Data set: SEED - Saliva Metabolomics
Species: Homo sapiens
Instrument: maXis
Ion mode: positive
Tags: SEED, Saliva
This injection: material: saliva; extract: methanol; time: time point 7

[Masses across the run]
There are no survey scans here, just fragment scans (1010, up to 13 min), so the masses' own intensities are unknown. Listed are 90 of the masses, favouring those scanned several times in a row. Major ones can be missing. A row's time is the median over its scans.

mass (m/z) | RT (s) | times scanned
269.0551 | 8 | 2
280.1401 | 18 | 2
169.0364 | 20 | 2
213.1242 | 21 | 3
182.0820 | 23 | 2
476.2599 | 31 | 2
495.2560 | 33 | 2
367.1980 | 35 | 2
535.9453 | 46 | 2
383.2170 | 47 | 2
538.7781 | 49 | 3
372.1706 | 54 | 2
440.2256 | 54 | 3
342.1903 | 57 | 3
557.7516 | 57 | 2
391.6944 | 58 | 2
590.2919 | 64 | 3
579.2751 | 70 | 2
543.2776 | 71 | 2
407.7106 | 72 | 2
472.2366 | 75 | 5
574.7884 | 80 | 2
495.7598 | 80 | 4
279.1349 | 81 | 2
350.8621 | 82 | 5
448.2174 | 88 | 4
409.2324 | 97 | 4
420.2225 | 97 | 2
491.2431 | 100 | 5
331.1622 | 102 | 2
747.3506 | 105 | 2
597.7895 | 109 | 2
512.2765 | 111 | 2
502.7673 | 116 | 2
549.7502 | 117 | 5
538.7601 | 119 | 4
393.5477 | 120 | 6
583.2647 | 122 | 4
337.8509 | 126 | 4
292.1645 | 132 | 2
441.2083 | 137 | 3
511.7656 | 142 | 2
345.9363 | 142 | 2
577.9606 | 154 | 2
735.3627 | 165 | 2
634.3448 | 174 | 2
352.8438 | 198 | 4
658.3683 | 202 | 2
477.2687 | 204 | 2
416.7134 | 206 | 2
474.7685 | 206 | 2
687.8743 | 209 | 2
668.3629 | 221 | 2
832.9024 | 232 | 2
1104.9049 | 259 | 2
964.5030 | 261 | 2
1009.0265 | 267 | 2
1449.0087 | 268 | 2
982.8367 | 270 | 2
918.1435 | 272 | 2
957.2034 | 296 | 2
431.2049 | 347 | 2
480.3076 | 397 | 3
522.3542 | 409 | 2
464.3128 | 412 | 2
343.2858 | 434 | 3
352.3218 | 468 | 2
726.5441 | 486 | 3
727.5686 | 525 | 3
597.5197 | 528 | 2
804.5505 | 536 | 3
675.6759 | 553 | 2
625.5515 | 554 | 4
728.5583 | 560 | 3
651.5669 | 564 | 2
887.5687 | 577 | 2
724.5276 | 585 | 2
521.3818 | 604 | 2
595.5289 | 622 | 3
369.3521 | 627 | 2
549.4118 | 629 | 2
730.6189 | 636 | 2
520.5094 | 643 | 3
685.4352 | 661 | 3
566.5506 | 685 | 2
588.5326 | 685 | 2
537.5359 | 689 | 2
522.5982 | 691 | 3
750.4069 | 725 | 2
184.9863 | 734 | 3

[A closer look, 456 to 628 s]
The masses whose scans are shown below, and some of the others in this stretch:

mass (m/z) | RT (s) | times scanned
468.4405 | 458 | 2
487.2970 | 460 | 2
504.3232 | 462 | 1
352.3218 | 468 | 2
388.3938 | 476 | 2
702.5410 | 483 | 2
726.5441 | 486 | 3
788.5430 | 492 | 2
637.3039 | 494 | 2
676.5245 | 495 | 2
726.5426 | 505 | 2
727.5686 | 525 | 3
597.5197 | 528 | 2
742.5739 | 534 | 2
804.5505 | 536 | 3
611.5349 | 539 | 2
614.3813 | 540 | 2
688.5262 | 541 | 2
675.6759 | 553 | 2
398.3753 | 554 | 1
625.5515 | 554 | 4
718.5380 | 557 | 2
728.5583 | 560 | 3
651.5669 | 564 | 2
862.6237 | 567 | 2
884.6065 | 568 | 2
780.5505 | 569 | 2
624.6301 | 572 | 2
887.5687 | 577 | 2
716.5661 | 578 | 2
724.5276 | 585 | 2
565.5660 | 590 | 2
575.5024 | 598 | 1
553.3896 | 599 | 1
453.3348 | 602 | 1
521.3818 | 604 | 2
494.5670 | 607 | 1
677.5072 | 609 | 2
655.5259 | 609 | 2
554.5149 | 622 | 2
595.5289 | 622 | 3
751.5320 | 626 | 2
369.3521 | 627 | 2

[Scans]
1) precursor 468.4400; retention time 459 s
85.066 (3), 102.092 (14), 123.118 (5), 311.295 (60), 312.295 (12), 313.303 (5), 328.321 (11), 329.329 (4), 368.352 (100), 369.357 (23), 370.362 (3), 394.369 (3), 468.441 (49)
[M+H]+ of C29H57NO3; a weak lead is CCCCCCCCCCCCCCCCCC(=O)OCCN1C(C)(C)CC(O)CC1(C)C or something close to it.
Peak assignments:
  102.092: C5H12NO+
  123.118: C9H15+
  311.295: C20H39O2+
  328.321: C20H42NO2+
  368.352: C23H46NO2+
  468.441: precursor

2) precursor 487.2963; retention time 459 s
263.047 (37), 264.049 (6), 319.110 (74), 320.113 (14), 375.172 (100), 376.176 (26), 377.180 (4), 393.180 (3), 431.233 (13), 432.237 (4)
[M+H]+ of C29H43O4P; best candidate, uncertain: CC(C)(C)c1cc2c(c(C(C)(C)C)c1)OP(=O)(O)Oc1c(cc(C(C)(C)C)cc1C(C)(C)C)C2. Likely class: Organic phosphoric acids and derivatives.
Peak assignments:
  263.047: C13H12O4P+
  319.110: C17H20O4P+
  375.172: C21H28O4P+
  431.233: C25H36O4P+
Structure candidates for C29H43O4P [M+H]+, most likely first:
  53% CC(C)(C)c1cc2c(c(C(C)(C)C)c1)OP(=O)(O)Oc1c(cc(C(C)(C)C)cc1C(C)(C)C)C2
  4% CC(C)(C)c1ccc2c(C(C)(C)C)c1Cc1c(C(C)(C)C)ccc(c1C(C)(C)C)OP(=O)(O)O2
  4% COP1(=O)Oc2c(cc(C(C)(C)C)cc2C(C)(C)C)-c2cc(C(C)(C)C)cc(C(C)(C)C)c2O1
  4% CC(C)(C)c1cc2c(c(C(C)(C)C)c1)Cc1c(cc(C(C)(C)C)cc1C(C)(C)C)OP(=O)(O)O2
  35% something else

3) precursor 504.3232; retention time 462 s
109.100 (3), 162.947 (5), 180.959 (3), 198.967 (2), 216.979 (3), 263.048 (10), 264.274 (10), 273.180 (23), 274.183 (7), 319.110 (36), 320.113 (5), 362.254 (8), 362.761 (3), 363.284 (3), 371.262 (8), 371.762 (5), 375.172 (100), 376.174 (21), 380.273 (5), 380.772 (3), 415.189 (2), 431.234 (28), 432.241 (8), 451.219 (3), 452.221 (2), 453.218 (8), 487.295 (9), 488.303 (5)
Elutes with scan 2, and together they fit one molecule, C29H43O4P, as [M+H]+ there and [M+NH4]+ here. [M+NH4]+ of C29H43O4P; best candidate, uncertain: CC(C)(C)c1cc2c(c(C(C)(C)C)c1)OP(=O)(O)Oc1c(cc(C(C)(C)C)cc1C(C)(C)C)C2.
Peak assignments:
  319.110: C17H20O4P+
  375.172: C21H28O4P+
  431.234: C25H36O4P+
  487.295: C29H44O4P+
Structure candidates for C29H43O4P [M+NH4]+, most likely first:
  57% CC(C)(C)c1cc2c(c(C(C)(C)C)c1)OP(=O)(O)Oc1c(cc(C(C)(C)C)cc1C(C)(C)C)C2
  43% something else

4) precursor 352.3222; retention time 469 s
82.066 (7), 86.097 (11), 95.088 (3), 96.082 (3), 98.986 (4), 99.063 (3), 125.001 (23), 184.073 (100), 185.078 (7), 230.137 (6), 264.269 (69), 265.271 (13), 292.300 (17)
Low-mass fragments fit 86.097 C5H12N+, 82.066 C5H8N+.

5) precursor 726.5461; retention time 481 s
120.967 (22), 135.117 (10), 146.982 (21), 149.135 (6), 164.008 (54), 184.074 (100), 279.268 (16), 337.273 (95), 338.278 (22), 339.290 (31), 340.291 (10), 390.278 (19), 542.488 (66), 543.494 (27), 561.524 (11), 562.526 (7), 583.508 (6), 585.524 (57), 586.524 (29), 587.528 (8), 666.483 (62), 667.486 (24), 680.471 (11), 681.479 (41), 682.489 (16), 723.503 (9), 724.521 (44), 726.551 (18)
Tentative composition C41H77NO7P+. This scan alone may not settle the call.
Peak assignments:
  135.117: C10H15+
  184.074: C5H15NO4P+
  279.268: C19H35O+
  337.273: C21H37O3+
  339.290: C21H39O3+
  561.524: C37H69O3+
  583.508: C39H67O3+
  585.524: C39H69O3+
  586.524: C38H68NO3+
  666.483: C38H69NO6P+
  726.551: precursor

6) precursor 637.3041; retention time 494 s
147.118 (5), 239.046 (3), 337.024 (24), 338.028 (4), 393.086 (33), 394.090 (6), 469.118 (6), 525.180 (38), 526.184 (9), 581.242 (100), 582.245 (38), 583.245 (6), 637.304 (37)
Tentative composition C33H51O8P2+.
Peak assignments:
  147.118: C11H15+
  393.086: C15H23O8P2+
  469.118: C21H27O8P2+
  525.180: C25H35O8P2+
  581.242: C29H43O8P2+
  637.304: precursor

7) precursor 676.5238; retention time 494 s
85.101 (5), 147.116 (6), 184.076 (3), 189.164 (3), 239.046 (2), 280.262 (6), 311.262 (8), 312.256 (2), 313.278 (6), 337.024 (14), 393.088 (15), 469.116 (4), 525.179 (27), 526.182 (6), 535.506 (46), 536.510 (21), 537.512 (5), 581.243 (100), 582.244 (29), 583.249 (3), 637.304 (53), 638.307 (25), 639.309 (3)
Ion formula C37H75NO7P+; adduct and structure open. This scan alone may not settle the call. Some main peaks are unassigned, so the spectrum may be mixed.

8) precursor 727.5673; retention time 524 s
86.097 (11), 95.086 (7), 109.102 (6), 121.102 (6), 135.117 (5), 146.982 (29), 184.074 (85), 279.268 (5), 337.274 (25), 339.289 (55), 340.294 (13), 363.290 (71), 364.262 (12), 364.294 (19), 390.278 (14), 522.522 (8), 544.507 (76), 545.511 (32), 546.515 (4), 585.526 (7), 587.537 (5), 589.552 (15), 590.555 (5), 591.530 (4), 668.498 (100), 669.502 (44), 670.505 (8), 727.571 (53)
Likely formula C39H81N2O6P ([M+Na]+, ion C39H81N2NaO6P+). This scan alone may not settle the call.
Peak assignments:
  86.097: C5H12N+
  95.086: C7H11+
  109.102: C8H13+
  121.102: C9H13+
  135.117: C10H15+
  146.982: C2H5NaO4P+
  522.522: C34H68NO2+
  668.498: C36H72NNaO6P+
  727.571: precursor

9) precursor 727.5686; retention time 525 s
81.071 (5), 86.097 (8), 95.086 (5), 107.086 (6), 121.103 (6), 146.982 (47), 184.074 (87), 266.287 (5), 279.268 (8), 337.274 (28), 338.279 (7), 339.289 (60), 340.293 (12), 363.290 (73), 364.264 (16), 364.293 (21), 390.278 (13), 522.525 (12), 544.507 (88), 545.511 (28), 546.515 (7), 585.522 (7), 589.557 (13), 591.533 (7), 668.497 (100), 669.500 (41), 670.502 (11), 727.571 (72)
Likely formula C39H81N2O6P ([M+Na]+, ion C39H81N2NaO6P+). This scan alone may not settle the call.
Peak assignments:
  81.071: C6H9+
  86.097: C5H12N+
  95.086: C7H11+
  107.086: C8H11+
  121.103: C9H13+
  146.982: C2H5NaO4P+
  266.287: C18H36N+
  522.525: C34H68NO2+
  668.497: C36H72NNaO6P+
  727.571: precursor

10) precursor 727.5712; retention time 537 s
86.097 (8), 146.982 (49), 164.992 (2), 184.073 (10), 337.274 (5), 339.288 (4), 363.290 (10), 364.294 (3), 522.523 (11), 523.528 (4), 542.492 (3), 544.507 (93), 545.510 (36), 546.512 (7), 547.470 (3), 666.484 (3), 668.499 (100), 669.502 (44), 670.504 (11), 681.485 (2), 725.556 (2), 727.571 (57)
Likely formula C39H81N2O6P ([M+Na]+, ion C39H81N2NaO6P+).
Peak assignments:
  86.097: C5H12N+
  146.982: C2H5NaO4P+
  522.523: C34H68NO2+
  668.499: C36H72NNaO6P+
  727.571: precursor

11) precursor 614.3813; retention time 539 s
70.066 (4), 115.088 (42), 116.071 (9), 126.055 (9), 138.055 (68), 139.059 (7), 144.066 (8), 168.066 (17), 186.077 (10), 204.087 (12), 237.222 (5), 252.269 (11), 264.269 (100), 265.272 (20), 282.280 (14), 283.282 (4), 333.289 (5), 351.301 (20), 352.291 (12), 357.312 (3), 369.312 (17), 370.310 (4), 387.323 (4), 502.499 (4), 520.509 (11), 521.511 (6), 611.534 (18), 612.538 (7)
Low-mass fragments fit 144.066 C6H10NO3+, 116.071 C5H10NO2+, 115.088 C5H11N2O+.

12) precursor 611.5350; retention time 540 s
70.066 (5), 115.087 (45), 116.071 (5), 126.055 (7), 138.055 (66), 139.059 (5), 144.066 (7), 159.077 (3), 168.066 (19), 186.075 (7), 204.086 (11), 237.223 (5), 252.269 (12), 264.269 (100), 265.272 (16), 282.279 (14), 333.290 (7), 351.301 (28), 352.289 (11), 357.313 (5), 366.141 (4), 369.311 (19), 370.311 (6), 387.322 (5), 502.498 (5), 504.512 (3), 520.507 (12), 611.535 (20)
Tentative composition C36H71N2O5+.
Peak assignments:
  70.066: C4H8N+
  115.087: C5H11N2O+
  116.071: C5H10NO2+
  126.055: C6H8NO2+
  138.055: C7H8NO2+
  144.066: C6H10NO3+
  168.066: C8H10NO3+
  186.075: C8H12NO4+
  204.086: C8H14NO5+
  237.223: C16H29O+
  252.269: C17H34N+
  264.269: C18H34N+
  282.279: C18H36NO+
  333.290: C21H37N2O+
  351.301: C21H39N2O2+
  352.289: C21H38NO3+
  357.313: C20H41N2O3+
  369.311: C21H41N2O3+
  387.322: C21H43N2O4+
  502.498: C34H64NO+
  520.507: C34H66NO2+
  611.535: precursor
Structure candidates for C36H70N2O5 [M+H]+, most likely first:
  8% CCCCCCCCCCCCCC(CC(=O)NC(CCCN)C(=O)O)OC(=O)CCCCCCCCCCCC(C)C (in silico)
  6% CC(C)CCCCCCCCCCCC(=O)OC(CCCCCCCCCCC(C)C)CC(=O)NC(CCCN)C(=O)O (in silico)
  86% something else

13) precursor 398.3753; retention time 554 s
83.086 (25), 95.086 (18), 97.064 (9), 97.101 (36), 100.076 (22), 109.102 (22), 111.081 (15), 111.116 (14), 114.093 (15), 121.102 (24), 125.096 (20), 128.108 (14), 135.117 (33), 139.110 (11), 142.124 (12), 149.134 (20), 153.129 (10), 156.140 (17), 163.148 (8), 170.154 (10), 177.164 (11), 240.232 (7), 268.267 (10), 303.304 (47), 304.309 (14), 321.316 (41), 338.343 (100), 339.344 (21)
Formula candidates: C23H48N3O2+ 0.11. Low-mass fragments fit 156.140 C9H18NO+, 153.129 C10H17O+, 142.124 C8H16NO+, 135.117 C10H15+, 121.102 C9H13+, 114.093 C6H12NO+, 111.116 C8H15+, 109.102 C8H13+, 97.101 C7H13+, 95.086 C7H11+, 83.086 C6H11+.

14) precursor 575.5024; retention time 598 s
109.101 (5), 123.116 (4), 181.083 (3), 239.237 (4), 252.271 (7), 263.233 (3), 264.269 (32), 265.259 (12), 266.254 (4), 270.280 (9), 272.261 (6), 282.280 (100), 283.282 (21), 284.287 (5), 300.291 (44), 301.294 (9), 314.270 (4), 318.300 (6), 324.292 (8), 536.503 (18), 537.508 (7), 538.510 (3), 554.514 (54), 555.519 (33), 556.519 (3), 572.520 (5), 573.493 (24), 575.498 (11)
Ion formula C37H67O4+; adduct and structure open. This ion alone may not settle the call. Some main peaks are unassigned, so the spectrum may be mixed.

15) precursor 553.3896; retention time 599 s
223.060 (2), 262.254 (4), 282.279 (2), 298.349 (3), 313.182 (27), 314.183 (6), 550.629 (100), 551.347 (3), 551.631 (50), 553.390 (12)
Tentative composition C30H58NaO5S+. Some main peaks are unassigned, so the spectrum may be mixed.

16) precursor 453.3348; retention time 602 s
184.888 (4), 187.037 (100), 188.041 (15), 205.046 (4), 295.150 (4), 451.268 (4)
Tentative composition C28H46NaO3+.
Peak assignments:
  187.037: C9H8NaO3+
Structure candidates for C28H46O3 [M+Na]+, most likely first:
  11% Cc1c(O)cc2c(c1C=O)OC(C)(CCCC(C)CCCC(C)CCCC(C)C)CC2
  10% Cc1cc(O)c(C=O)c2c1OC(C)(CCCC(C)CCCC(C)CCCC(C)C)CC2
  6% CC(=O)c1c(O)ccc2c1OC(C)(CCCC(C)CCCC(C)CCCC(C)C)CC2
  4% CC(=O)c1cc2c(cc1O)OC(C)(CCCC(C)CCCC(C)CCCC(C)C)CC2
  69% something else

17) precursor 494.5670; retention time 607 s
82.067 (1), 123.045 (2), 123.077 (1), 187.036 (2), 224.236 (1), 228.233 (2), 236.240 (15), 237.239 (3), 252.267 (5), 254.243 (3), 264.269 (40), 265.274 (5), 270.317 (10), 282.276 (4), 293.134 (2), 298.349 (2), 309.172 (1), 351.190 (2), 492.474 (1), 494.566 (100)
Tentative composition C34H72N+.

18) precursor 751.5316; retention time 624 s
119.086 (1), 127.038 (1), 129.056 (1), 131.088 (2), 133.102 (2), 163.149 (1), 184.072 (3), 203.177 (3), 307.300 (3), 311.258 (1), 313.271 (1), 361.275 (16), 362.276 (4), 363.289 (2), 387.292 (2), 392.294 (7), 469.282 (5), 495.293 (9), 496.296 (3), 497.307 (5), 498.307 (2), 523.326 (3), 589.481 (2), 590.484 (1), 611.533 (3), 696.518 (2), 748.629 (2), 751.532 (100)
Mass differences fit C6H10O5 to 589.481. Low-mass fragments fit 163.149 C12H19+, 133.102 C10H13+, 119.086 C9H11+.

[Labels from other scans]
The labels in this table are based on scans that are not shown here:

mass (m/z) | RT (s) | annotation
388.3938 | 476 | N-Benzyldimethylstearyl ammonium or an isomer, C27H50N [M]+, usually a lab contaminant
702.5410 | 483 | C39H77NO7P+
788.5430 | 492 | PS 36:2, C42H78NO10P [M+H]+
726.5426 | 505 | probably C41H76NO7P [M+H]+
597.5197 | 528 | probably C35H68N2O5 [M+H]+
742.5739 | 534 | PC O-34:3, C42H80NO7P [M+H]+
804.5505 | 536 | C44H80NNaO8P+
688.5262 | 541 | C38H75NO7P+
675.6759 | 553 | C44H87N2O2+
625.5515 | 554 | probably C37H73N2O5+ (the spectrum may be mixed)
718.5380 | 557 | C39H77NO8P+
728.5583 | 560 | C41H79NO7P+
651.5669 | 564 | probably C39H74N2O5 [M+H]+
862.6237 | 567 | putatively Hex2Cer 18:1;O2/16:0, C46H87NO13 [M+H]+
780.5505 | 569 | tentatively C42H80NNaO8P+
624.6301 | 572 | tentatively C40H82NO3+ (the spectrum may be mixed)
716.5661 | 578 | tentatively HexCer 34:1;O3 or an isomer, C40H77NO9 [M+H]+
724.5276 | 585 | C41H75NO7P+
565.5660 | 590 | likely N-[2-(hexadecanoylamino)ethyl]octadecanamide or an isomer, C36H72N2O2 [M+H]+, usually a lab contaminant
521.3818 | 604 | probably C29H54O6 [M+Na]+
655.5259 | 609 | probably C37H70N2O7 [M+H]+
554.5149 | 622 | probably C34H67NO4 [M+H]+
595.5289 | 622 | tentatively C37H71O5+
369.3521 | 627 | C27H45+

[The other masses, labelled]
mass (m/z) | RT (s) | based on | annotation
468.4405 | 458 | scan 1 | tentatively CCCCCCCCCCCCCCCCCC(=O)OCCN1C(C)(C)CC(O)CC1(C)C or an isomer, C29H57NO3 [M+H]+, usually a lab contaminant
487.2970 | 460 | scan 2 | tentatively CC(C)(C)c1cc2c(c(C(C)(C)C)c1)OP(=O)(O)Oc1c(cc(C(C)(C)C)cc1C(C)(C)C)C2, C29H43O4P [M+H]+, usually a lab contaminant
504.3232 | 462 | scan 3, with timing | probably [M+NH4]+ of the molecule that gives 487.2970 (C29H43O4P), usually a lab contaminant
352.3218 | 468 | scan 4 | unlabelled
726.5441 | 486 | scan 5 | tentatively C41H77NO7P+
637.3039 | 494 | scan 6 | tentatively C33H51O8P2+
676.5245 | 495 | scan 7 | probably C37H75NO7P+ (the spectrum may be mixed)
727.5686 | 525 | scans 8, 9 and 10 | probably C39H81N2O6P [M+Na]+
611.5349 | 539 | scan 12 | tentatively C36H71N2O5+
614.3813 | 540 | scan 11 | unlabelled
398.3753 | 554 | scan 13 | unlabelled
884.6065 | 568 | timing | probably [M+Na]+ of the molecule that gives 862.6237 (putatively Hex2Cer 18:1;O2/16:0)
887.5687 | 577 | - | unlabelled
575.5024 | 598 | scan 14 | probably C37H67O4+ (the spectrum may be mixed)
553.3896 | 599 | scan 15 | tentatively C30H58NaO5S+ (the spectrum may be mixed)
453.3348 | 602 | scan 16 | tentatively C28H46NaO3+
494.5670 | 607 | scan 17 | tentatively C34H72N+
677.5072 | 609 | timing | probably [M+Na]+ of the molecule that gives 655.5259 (C37H70N2O7)
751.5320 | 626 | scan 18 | unlabelled

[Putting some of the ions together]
- At 460 s, 2 masses probably come from one molecule, tentatively CC(C)(C)c1cc2c(c(C(C)(C)C)c1)OP(=O)(O)Oc1c(cc(C(C)(C)C)cc1C(C)(C)C)C2 (C29H43O4P), usually a lab contaminant: 487.2970 [M+H]+ and 504.3232 [M+NH4]+.
- At 567 s, 2 masses probably come from one molecule, putatively Hex2Cer 18:1;O2/16:0 (C46H87NO13): 862.6237 [M+H]+ and 884.6065 [M+Na]+.
- At 609 s, 2 masses probably come from one molecule, C37H70N2O7: 655.5259 [M+H]+ and 677.5072 [M+Na]+.